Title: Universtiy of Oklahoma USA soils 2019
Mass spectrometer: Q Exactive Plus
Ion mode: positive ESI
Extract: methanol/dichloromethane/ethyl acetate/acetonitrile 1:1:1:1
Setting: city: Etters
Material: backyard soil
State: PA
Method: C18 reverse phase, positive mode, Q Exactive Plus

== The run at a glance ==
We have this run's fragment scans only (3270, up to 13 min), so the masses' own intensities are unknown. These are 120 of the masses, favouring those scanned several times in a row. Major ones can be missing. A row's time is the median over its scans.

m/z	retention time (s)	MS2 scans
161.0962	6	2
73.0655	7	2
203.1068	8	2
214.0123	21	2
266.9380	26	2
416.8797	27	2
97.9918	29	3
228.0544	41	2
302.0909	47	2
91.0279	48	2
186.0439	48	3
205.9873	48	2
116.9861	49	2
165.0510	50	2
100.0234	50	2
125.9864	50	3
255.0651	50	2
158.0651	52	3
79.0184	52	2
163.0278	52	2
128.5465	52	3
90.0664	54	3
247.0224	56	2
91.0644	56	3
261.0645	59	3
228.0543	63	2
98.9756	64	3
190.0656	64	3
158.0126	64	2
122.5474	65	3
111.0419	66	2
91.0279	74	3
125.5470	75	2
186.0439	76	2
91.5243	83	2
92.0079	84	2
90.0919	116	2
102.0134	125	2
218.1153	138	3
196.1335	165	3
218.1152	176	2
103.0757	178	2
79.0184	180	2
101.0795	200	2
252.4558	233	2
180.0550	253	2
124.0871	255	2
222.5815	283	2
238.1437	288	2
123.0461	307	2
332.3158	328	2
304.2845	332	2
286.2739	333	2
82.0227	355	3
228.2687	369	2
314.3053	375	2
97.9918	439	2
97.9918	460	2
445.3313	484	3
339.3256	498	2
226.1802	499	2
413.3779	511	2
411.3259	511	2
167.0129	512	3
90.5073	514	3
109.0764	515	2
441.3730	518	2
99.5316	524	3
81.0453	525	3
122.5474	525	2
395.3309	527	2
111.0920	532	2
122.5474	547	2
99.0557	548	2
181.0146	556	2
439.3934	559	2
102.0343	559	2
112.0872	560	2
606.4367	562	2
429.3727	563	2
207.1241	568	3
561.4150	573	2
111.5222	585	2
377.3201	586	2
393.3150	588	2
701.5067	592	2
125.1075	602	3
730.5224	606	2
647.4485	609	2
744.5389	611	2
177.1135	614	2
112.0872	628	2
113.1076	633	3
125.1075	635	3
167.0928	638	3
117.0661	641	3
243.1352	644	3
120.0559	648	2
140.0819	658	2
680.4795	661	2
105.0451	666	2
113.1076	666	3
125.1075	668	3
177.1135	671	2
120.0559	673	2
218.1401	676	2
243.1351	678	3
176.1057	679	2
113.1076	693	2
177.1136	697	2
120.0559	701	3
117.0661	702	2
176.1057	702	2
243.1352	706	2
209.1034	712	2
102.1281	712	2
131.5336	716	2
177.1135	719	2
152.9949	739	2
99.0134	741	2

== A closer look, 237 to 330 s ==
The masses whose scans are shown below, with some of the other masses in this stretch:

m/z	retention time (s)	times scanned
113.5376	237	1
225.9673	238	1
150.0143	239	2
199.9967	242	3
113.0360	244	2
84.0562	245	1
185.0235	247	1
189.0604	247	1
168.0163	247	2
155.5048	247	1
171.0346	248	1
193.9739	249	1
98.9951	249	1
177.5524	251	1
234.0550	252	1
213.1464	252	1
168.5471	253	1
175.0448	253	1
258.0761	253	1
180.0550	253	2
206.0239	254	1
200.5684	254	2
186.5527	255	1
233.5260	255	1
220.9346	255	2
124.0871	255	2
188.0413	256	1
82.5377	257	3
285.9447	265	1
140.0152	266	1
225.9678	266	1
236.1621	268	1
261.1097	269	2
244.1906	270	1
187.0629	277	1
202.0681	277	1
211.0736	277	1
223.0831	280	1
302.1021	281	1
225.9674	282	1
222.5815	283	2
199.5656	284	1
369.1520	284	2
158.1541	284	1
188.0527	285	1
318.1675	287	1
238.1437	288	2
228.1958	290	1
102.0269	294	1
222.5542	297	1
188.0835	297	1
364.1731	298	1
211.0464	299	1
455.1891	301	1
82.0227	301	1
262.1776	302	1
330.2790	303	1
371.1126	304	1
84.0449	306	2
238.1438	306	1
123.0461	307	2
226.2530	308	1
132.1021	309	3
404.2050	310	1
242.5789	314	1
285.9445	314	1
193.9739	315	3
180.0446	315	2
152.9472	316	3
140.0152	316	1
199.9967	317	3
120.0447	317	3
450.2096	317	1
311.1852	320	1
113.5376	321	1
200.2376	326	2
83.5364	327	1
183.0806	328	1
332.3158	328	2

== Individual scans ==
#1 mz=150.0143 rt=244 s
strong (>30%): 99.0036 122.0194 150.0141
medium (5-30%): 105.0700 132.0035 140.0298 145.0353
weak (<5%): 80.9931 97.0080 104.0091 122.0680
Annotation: Precursor loses H2O to 132.0035, CO to 122.0194.

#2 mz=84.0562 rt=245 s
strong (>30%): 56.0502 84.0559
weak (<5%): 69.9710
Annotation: Ion C3H6N3+, likely [M+H]+ of C3H5N3; structure open.

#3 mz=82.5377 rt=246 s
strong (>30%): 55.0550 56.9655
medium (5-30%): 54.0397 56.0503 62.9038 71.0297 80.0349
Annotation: Unknown.

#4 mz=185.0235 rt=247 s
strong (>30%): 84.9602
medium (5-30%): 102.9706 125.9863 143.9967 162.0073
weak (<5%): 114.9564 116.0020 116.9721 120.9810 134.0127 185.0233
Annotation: Probably not a sample metabolite as such: calcium adduct ion, CaC5H9N2O3+.

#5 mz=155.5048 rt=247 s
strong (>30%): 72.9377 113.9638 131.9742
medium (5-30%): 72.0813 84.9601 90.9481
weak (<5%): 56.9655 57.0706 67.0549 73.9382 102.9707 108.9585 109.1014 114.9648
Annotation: Reads as inorganic or metal-containing ion.

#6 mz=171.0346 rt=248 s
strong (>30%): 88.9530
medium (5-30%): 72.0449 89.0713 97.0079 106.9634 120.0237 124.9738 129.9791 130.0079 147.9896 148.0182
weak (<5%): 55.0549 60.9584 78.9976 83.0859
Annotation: No confident match or formula.

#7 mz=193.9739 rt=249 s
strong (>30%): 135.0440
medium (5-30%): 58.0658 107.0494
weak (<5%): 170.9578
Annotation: No annotation.

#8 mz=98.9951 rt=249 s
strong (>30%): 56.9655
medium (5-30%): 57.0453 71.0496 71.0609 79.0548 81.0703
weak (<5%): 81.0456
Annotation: Reads as inorganic or metal-containing ion. This scan alone may not settle the call.

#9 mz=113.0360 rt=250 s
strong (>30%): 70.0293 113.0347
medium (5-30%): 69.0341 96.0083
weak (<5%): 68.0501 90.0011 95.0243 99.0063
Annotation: [M+H]+ of C4H4N2O2; best candidate, uncertain: Uracil, O=c1cc[nH]c(=O)[nH]1.
Annotated peaks:
m/z 70.0293 C3H4NO+
m/z 95.0243 C4H3N2O+
m/z 96.0083 C4H2NO2+
m/z 113.0347 precursor
Candidates for C4H4N2O2 [M+H]+, with the chance of each:
0.52 Uracil, O=c1cc[nH]c(=O)[nH]1
0.48 not listed

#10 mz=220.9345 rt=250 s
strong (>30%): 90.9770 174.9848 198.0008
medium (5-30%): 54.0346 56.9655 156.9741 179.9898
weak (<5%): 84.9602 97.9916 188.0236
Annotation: Reads as inorganic or metal-containing ion.

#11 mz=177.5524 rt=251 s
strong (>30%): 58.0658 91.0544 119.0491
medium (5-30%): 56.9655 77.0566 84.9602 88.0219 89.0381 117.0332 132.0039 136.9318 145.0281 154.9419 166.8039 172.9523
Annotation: Unassigned.

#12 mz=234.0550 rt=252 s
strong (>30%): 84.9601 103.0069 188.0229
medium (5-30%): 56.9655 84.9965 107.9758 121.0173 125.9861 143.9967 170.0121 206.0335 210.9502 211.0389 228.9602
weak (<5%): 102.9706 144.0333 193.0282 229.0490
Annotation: Probably not a sample metabolite as such: calcium adduct ion, CaC9H12N3O2+.

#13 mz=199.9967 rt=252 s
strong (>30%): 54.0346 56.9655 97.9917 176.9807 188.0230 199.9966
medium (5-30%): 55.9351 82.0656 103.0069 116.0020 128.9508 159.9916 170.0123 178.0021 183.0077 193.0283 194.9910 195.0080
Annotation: Reads as inorganic or metal-containing ion. This scan alone may not settle the call.

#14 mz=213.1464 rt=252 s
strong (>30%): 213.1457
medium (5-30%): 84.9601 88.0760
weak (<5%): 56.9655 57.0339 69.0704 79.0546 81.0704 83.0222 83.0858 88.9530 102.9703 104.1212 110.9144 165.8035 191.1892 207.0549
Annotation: No confident match or formula.

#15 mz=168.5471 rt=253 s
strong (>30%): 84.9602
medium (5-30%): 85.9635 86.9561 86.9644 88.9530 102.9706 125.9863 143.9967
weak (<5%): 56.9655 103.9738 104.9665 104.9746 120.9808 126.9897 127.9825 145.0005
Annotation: Reads as inorganic or metal-containing ion.

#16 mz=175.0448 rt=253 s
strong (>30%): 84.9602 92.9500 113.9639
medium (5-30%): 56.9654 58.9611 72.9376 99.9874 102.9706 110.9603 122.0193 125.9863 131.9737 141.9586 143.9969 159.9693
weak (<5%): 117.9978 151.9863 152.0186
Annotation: Reads as inorganic or metal-containing ion.

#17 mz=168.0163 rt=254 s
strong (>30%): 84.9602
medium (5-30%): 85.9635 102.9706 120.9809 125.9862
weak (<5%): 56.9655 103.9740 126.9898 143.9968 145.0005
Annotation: Reads as inorganic or metal-containing ion.

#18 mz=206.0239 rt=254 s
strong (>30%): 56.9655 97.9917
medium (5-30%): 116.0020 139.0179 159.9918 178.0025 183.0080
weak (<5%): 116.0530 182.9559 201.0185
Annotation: Probably not a sample metabolite as such: calcium adduct ion, CaC7H8N3O2+.

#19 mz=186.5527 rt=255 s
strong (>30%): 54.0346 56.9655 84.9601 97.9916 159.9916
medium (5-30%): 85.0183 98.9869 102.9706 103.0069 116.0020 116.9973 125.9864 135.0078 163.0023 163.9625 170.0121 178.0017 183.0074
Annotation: No annotation.

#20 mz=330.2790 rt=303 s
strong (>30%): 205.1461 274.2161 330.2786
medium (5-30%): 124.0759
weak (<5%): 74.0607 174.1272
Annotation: Composition C22H36NO+; not identified further.
Annotated peaks:
m/z 124.0759 C7H10NO+
m/z 205.1461 C13H19NO+•
m/z 274.2161 C18H28NO+
m/z 330.2786 precursor

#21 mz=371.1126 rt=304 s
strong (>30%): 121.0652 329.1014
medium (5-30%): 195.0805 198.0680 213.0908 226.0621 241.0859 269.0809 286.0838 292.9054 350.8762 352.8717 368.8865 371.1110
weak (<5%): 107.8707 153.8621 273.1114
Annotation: Tentative composition C20H19O7+.
Annotated peaks:
m/z 121.0652 C8H9O+
m/z 195.0805 C14H11O+
m/z 213.0908 C14H13O2+
m/z 241.0859 C15H13O3+
m/z 269.0809 C16H13O4+
m/z 329.1014 C18H17O6+
m/z 371.1110 precursor

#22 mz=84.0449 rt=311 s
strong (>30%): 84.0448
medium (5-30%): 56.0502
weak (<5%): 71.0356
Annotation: Ion C4H6NO+, likely [M+H]+ of C4H5NO; structure open. This scan alone may not settle the call.
Annotated peaks:
m/z 56.0502 C3H6N+
m/z 84.0448 precursor

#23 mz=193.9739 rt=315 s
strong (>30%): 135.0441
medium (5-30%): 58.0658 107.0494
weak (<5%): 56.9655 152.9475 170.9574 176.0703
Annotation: Unknown.

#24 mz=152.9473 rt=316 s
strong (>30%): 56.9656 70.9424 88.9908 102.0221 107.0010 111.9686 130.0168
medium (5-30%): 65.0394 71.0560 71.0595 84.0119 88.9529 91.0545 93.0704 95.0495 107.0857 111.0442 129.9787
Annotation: Not annotated.

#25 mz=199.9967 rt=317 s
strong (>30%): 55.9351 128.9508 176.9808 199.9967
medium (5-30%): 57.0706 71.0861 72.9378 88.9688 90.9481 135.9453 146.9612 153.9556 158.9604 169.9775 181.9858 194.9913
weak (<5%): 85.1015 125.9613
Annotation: Reads as inorganic or metal-containing ion.

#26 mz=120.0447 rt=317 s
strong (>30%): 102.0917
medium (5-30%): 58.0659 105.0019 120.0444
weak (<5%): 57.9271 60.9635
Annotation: Low-mass fragments fit 58.0659 C3H8N+.

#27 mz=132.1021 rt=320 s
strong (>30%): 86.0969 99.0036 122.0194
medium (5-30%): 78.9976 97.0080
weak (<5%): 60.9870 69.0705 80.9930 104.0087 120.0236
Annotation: Composition C6H14NO2+; not identified further. Much of the strong signal is not assigned to this ion.

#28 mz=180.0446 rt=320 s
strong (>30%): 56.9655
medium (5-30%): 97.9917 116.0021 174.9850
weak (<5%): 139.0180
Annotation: Probably not a sample metabolite as such: calcium adduct ion, CaC6H10N3O+.

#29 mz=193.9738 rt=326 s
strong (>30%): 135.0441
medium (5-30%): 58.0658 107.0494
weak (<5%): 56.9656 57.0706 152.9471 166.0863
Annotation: Unknown.

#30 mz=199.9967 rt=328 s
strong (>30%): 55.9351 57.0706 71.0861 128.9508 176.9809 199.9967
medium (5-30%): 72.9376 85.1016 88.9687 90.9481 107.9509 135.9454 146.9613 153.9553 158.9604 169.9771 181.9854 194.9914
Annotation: Reads as inorganic or metal-containing ion.

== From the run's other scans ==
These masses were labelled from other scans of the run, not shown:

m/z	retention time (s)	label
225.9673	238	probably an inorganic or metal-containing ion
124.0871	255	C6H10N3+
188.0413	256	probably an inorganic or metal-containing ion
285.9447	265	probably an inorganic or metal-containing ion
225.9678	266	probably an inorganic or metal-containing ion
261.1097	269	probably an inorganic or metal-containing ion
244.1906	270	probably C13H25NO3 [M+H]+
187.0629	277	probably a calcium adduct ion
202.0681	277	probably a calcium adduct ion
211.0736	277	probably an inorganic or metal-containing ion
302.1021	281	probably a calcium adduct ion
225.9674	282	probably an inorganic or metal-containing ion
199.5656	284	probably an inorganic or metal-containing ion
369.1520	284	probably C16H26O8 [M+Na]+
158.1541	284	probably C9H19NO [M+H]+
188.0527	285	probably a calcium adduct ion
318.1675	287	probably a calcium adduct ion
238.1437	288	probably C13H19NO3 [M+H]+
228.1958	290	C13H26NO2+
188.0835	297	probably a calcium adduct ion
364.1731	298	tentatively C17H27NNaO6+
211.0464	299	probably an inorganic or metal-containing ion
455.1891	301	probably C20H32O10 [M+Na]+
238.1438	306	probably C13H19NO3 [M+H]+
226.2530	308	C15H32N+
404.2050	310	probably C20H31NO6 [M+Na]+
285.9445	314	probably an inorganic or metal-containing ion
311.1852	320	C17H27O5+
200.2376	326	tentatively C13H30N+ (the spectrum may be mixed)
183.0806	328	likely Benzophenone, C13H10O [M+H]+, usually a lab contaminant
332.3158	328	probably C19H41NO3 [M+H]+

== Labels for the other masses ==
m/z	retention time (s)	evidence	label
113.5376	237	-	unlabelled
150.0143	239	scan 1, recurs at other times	unlabelled (perhaps background, or a peak's tail)
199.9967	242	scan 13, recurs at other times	probably an inorganic or metal-containing ion (perhaps background, or a peak's tail)
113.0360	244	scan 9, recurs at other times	tentatively Uracil, C4H4N2O2 [M+H]+ (perhaps background, or a peak's tail)
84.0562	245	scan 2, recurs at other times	probably C3H5N3 [M+H]+ (perhaps background, or a peak's tail)
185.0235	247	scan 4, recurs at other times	probably a calcium adduct ion (perhaps background, or a peak's tail)
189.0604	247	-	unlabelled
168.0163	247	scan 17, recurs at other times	probably an inorganic or metal-containing ion (perhaps background, or a peak's tail)
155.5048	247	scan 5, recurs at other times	probably an inorganic or metal-containing ion (perhaps background, or a peak's tail)
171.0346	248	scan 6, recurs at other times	unlabelled (perhaps background, or a peak's tail)
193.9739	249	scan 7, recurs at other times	unlabelled (perhaps background, or a peak's tail)
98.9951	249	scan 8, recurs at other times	probably an inorganic or metal-containing ion (perhaps background, or a peak's tail)
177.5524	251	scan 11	unlabelled
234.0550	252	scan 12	probably a calcium adduct ion
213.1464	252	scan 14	unlabelled
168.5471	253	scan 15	probably an inorganic or metal-containing ion
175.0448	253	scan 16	probably an inorganic or metal-containing ion
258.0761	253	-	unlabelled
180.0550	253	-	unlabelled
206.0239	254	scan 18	probably a calcium adduct ion
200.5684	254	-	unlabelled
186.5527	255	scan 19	unlabelled
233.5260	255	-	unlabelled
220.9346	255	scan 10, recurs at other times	probably an inorganic or metal-containing ion (perhaps background, or a peak's tail)
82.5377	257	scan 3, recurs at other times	unlabelled (perhaps background, or a peak's tail)
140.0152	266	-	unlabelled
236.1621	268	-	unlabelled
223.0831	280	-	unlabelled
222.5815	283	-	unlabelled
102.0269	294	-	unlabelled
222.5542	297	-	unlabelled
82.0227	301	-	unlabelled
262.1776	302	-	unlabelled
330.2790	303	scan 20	C22H36NO+
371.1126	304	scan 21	tentatively C20H19O7+
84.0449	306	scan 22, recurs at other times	probably C4H5NO [M+H]+ (perhaps background, or a peak's tail)
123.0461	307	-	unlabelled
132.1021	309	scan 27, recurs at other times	probably C6H14NO2+ (the spectrum may be mixed) (perhaps background, or a peak's tail)
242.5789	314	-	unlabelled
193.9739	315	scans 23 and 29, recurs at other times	unlabelled (perhaps background, or a peak's tail)
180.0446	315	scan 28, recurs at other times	probably a calcium adduct ion (perhaps background, or a peak's tail)
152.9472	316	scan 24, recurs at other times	unlabelled (perhaps background, or a peak's tail)
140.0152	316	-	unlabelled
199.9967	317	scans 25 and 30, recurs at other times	probably an inorganic or metal-containing ion (perhaps background, or a peak's tail)
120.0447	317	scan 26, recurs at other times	unlabelled (perhaps background, or a peak's tail)
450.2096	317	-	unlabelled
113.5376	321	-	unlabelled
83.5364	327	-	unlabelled